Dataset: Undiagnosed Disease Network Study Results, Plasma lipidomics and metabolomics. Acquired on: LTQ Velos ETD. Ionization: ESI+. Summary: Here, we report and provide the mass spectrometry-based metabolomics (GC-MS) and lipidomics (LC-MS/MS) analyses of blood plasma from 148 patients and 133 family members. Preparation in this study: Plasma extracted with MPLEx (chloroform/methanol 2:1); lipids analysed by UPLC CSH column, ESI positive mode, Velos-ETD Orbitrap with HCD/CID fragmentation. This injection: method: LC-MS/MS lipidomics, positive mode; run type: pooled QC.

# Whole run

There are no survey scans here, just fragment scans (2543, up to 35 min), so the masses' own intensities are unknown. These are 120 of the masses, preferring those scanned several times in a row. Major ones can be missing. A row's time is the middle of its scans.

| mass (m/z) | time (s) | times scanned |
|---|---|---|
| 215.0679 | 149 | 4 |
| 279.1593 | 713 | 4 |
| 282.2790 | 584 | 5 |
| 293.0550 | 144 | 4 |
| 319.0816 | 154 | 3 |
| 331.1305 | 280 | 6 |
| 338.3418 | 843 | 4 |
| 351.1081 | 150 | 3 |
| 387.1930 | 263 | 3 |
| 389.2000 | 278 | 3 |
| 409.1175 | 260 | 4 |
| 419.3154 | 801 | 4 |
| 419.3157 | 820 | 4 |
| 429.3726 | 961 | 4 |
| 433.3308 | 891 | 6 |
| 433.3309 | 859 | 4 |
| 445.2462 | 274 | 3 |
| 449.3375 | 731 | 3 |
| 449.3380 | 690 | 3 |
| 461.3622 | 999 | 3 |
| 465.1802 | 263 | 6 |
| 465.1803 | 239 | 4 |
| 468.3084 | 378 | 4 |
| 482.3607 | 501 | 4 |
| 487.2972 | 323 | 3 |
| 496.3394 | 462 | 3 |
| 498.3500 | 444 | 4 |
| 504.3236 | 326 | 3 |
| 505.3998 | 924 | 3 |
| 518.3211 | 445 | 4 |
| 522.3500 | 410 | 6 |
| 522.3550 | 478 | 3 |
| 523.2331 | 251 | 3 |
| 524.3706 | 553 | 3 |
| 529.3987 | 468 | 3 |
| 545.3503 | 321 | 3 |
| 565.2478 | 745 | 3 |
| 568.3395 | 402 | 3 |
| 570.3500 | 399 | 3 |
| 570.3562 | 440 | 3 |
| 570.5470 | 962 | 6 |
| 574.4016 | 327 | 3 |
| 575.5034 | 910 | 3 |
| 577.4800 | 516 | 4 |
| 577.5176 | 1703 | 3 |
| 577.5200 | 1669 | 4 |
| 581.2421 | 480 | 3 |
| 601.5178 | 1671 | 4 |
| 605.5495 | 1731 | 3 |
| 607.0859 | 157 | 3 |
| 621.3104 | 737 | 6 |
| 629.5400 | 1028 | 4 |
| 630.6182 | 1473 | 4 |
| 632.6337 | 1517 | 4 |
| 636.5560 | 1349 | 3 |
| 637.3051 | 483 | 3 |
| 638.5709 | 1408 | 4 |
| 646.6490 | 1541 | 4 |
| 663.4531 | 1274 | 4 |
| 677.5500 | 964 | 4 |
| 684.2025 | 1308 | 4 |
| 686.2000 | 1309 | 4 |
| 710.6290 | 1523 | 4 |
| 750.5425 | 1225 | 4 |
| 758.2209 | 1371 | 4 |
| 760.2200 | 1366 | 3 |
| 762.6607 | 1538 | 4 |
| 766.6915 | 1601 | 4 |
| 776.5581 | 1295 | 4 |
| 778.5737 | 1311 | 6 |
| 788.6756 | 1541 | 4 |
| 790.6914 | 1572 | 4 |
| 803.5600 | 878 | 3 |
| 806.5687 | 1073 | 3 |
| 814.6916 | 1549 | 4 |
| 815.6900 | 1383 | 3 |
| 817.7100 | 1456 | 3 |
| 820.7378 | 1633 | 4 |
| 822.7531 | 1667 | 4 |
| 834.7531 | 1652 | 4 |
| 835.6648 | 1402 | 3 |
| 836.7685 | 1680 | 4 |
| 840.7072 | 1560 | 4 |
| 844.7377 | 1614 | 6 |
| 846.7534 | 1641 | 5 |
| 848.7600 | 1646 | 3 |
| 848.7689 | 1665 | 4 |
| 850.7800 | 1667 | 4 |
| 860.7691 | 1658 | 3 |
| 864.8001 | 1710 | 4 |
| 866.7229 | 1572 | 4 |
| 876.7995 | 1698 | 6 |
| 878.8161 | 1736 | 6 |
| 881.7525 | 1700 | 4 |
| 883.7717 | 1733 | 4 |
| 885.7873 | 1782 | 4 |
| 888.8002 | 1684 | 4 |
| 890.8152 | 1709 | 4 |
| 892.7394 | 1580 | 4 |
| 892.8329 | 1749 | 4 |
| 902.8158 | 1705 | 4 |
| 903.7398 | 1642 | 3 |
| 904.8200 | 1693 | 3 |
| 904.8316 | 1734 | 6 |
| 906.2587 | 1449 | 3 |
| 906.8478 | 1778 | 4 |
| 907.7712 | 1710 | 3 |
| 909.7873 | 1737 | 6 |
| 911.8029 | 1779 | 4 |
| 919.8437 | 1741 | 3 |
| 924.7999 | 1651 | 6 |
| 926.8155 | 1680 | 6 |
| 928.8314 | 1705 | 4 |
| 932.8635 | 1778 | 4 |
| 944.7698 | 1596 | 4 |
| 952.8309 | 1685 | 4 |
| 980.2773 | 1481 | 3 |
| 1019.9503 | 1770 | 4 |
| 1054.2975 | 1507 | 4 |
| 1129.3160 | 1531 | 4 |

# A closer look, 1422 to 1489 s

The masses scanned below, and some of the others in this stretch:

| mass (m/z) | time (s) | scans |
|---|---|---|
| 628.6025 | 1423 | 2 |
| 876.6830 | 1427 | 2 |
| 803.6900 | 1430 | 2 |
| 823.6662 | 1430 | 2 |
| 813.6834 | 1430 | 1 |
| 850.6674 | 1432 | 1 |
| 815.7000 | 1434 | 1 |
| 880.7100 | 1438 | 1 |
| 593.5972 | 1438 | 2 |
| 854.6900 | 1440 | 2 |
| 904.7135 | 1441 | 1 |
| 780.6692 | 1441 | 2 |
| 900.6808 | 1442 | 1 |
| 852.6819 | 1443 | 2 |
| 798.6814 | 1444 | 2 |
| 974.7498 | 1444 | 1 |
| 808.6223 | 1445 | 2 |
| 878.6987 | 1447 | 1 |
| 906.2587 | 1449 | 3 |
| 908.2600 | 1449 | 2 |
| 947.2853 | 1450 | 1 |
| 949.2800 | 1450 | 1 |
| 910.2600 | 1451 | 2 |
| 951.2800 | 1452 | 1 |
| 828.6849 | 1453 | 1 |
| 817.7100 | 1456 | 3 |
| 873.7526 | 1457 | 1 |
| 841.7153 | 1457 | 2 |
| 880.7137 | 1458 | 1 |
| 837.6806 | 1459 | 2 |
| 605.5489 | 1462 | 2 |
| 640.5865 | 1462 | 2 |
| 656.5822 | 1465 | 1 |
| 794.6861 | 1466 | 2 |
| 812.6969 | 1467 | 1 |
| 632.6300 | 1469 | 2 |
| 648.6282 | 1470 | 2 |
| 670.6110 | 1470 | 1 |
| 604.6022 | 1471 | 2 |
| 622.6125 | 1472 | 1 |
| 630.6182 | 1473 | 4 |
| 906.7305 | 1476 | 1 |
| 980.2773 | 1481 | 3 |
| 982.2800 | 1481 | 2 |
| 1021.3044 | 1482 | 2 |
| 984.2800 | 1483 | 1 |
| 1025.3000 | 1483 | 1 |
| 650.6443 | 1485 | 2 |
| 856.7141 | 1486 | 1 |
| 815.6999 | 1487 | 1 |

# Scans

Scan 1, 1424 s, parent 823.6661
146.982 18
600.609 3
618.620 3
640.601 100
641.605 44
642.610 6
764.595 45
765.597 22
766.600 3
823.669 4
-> Ion C46H93N2NaO6P+, likely [M+Na]+ of C46H93N2O6P; structure open. Likely class: Sphingolipids.
Fragment ions:
- 146.982 C2H5NaO4P+
- 764.595 C43H84NNaO6P+ loss of C3H9N
- 823.669 precursor

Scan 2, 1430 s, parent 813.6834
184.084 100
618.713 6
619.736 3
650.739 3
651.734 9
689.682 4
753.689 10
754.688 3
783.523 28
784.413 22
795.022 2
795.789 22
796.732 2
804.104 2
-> Lipid SM 42:2;O2 (C47H93N2O6P, [M+H]+); chains and positions are not fixed. This scan alone may not settle the call.
Fragment ions:
- 184.084 C8H12N2O3+•

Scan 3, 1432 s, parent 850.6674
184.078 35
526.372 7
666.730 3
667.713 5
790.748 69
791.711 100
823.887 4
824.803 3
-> Ion formula probably C50H93NO7P+. Much of the strong signal is not assigned to this ion.

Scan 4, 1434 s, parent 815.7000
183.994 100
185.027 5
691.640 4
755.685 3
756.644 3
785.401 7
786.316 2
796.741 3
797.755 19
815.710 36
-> Ion formula probably C47H96N2O6P+. This scan alone may not settle the call.

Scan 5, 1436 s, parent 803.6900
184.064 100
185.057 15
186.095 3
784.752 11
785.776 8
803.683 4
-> Ion formula probably C46H94N2O6P+. What was isolated is the M+2 isotope of that ion.

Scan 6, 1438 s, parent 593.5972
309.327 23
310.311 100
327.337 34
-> Likely CCCCCCCCCCCCCCCCCC(=O)NCCNC(=O)CCCCCCCCCCCCCCCCC or a close isomer (C38H76N2O2, [M+H]+). Likely class: Fatty Acyls.
Fragment ions:
- 309.327 C20H41N2+
- 310.311 C20H40NO+
- 327.337 C20H43N2O+

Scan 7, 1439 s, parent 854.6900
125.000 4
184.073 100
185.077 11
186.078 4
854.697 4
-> Likely the lipid PC O-42:4 (C50H94NO7P, [M+H]+). What was isolated is the M+2 isotope of that ion.

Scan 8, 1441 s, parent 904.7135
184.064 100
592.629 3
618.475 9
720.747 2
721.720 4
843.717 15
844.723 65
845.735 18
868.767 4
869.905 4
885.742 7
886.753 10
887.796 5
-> Ion formula probably C54H99NO7P+. This scan alone may not settle the call.

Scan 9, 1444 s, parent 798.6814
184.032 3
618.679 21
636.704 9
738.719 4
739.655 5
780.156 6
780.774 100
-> Ion formula C47H92NO8+; adduct and structure open. This scan alone may not settle the call. Much of the strong signal is not assigned to this ion.

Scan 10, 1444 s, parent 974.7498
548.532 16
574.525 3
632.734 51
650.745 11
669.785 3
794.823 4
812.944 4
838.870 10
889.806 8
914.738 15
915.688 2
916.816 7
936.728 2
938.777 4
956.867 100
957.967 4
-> Ion formula probably C54H104NO13+. This scan alone may not settle the call.

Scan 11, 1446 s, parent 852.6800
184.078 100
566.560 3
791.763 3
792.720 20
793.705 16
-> Ion formula probably C50H95NO7P+. This scan alone may not settle the call. Much of the strong signal is not assigned to this ion.

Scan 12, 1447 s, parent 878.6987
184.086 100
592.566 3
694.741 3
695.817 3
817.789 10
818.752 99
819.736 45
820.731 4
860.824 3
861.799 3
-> Ion formula probably C52H97NO7P+. This scan alone may not settle the call.

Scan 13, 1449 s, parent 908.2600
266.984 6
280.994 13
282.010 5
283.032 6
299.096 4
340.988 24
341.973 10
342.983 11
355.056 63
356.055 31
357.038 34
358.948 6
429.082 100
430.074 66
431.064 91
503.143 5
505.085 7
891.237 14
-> Likely siloxane background ion. This scan alone may not settle the call.

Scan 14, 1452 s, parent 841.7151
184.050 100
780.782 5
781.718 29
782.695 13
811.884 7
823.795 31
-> Likely the lipid SM 44:2;O2 (C49H97N2O6P, [M+H]+). This scan alone may not settle the call.

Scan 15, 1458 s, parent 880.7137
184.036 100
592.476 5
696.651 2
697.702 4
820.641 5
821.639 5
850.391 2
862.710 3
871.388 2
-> Ion formula probably C52H99NO7P+. This scan alone may not settle the call.

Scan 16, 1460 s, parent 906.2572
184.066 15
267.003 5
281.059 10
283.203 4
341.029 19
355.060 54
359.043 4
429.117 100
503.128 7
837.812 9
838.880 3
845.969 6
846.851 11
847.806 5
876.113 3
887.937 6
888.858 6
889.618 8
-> Likely siloxane background ion. This scan alone may not settle the call.

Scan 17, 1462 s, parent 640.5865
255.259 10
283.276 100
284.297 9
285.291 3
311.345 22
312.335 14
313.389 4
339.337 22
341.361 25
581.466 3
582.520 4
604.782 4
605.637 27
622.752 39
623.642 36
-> Ion formula probably C39H78NO5+. This scan alone may not settle the call. Much of the strong signal is not assigned to this ion.

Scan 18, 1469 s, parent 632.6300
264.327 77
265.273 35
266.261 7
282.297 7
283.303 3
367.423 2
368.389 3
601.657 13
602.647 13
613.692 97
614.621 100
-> Ion formula C42H82NO2+; adduct and structure open. This scan alone may not settle the call. Much of the strong signal is not assigned to this ion.

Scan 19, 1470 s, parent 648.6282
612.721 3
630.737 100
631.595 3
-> Ion formula probably C42H82NO3+. Much of the strong signal is not assigned to this ion.

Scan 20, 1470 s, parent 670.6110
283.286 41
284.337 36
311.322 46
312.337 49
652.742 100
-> Ion formula C42H81NNaO3+; adduct and structure open. Another ion of the same compound would help confirm this.

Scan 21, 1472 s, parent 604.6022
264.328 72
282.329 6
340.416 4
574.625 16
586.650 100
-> Ion formula C40H78NO2+; adduct and structure open. This scan alone may not settle the call. Much of the strong signal is not assigned to this ion.

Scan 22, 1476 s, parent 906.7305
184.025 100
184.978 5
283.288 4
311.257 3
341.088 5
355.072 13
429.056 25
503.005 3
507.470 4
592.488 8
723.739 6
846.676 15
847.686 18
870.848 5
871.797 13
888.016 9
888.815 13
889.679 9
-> Ion formula probably C54H101NO7P+. This scan alone may not settle the call.

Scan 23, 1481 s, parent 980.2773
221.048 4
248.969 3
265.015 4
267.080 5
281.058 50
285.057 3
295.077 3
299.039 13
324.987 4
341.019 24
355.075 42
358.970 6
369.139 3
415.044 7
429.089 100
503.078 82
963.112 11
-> Likely siloxane background ion. This scan alone may not settle the call.

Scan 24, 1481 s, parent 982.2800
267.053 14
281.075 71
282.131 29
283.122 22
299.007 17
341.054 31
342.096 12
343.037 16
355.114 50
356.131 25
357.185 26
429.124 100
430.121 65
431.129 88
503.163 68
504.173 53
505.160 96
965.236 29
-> Ion formula probably C43H52NO25+. This scan alone may not settle the call.
Fragment ions:
- 267.053 C15H9NO4+•
- 341.054 C17H11NO7+•
- 342.096 C15H18O9+•
- 357.185 C25H25O2+
- 429.124 C15H25O14+
- 431.129 C29H19O4+
- 503.163 C36H23O3+
- 505.160 C39H21O+

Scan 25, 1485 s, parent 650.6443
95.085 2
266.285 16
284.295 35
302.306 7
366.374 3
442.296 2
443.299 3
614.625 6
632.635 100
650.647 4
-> A weak lead: Cer 42:1;O2, C42H83NO3, [M+H]+.
Fragment ions:
- 266.285 C18H36N+
- 284.295 C18H38NO+
- 302.306 C18H40NO2+
- 614.625 C42H80NO+ loss of 2 H2O
- 632.635 C42H82NO2+ loss of H2O
- 650.647 precursor

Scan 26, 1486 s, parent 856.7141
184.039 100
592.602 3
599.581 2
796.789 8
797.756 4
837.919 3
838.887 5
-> Ion C50H99NO7P+, likely [M+H]+ of C50H98NO7P; structure open. This scan alone may not settle the call.
Fragment ions:
- 184.039 C11H6NO2+

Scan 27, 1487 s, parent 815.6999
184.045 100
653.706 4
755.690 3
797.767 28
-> Ion formula probably C47H96N2O6P+.

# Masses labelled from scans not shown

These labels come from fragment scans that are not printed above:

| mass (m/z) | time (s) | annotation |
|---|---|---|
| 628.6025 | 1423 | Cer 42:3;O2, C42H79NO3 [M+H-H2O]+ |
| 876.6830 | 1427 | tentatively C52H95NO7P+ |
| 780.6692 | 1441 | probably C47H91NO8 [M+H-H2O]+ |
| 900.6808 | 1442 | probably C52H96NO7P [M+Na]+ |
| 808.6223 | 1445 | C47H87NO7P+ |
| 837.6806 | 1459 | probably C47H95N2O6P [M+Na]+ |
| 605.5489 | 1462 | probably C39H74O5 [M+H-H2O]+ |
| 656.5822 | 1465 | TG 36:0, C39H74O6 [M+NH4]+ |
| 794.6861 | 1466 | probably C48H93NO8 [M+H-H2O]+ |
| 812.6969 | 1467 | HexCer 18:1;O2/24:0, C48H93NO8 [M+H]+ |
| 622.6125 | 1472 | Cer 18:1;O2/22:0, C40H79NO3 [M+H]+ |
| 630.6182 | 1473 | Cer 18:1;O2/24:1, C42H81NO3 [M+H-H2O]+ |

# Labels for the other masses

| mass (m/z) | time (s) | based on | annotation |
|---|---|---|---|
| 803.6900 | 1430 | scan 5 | perhaps an isotope peak of C46H94N2O6P+ |
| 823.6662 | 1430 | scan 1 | probably C46H93N2O6P [M+Na]+ |
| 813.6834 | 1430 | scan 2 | likely SM 42:2;O2, C47H93N2O6P [M+H]+ |
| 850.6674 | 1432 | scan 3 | tentatively C50H93NO7P+ (the spectrum may be mixed) |
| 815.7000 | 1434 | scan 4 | tentatively C47H96N2O6P+ |
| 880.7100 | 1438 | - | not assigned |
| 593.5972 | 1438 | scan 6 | likely CCCCCCCCCCCCCCCCCC(=O)NCCNC(=O)CCCCCCCCCCCCCCCCC or an isomer, C38H76N2O2 [M+H]+, usually a lab contaminant |
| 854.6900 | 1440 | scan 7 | perhaps an isotope peak of C50H95NO7P+ |
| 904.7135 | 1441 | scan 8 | tentatively C54H99NO7P+ |
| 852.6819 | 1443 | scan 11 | tentatively C50H95NO7P+ (the spectrum may be mixed) |
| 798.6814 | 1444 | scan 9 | probably C47H92NO8+ (the spectrum may be mixed) |
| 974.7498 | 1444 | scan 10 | tentatively C54H104NO13+ |
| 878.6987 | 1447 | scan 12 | tentatively C52H97NO7P+ |
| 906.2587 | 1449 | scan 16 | probably a siloxane background ion |
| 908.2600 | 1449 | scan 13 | probably a siloxane background ion |
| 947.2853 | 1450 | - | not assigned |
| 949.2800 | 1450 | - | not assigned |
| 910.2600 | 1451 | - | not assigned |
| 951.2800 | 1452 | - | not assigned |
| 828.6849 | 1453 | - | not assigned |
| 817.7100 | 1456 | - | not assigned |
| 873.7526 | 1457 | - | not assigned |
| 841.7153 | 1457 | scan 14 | likely SM 44:2;O2, C49H97N2O6P [M+H]+ |
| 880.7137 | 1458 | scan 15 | tentatively C52H99NO7P+ |
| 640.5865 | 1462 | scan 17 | tentatively C39H78NO5+ (the spectrum may be mixed) |
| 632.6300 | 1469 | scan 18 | probably C42H82NO2+ (the spectrum may be mixed) |
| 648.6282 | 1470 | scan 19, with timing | probably [M+H]+ of the molecule that gives 630.6182 (Cer 18:1;O2/24:1) |
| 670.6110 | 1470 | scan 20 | probably C42H81NNaO3+ |
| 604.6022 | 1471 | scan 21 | probably C40H78NO2+ (the spectrum may be mixed) |
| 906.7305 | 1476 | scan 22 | tentatively C54H101NO7P+ |
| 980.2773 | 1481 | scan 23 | probably a siloxane background ion |
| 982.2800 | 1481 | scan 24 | tentatively C43H52NO25+ |
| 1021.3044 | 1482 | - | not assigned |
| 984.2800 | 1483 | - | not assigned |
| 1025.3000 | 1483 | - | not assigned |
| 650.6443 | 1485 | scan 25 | tentatively Cer 42:1;O2, C42H83NO3 [M+H]+ |
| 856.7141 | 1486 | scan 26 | probably C50H98NO7P [M+H]+ |
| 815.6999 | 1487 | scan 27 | tentatively C47H96N2O6P+ |

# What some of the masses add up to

- At 1473 s, 2 masses probably come from one molecule, Cer 18:1;O2/24:1 (C42H81NO3): 630.6182 [M+H-H2O]+ and 648.6282 [M+H]+.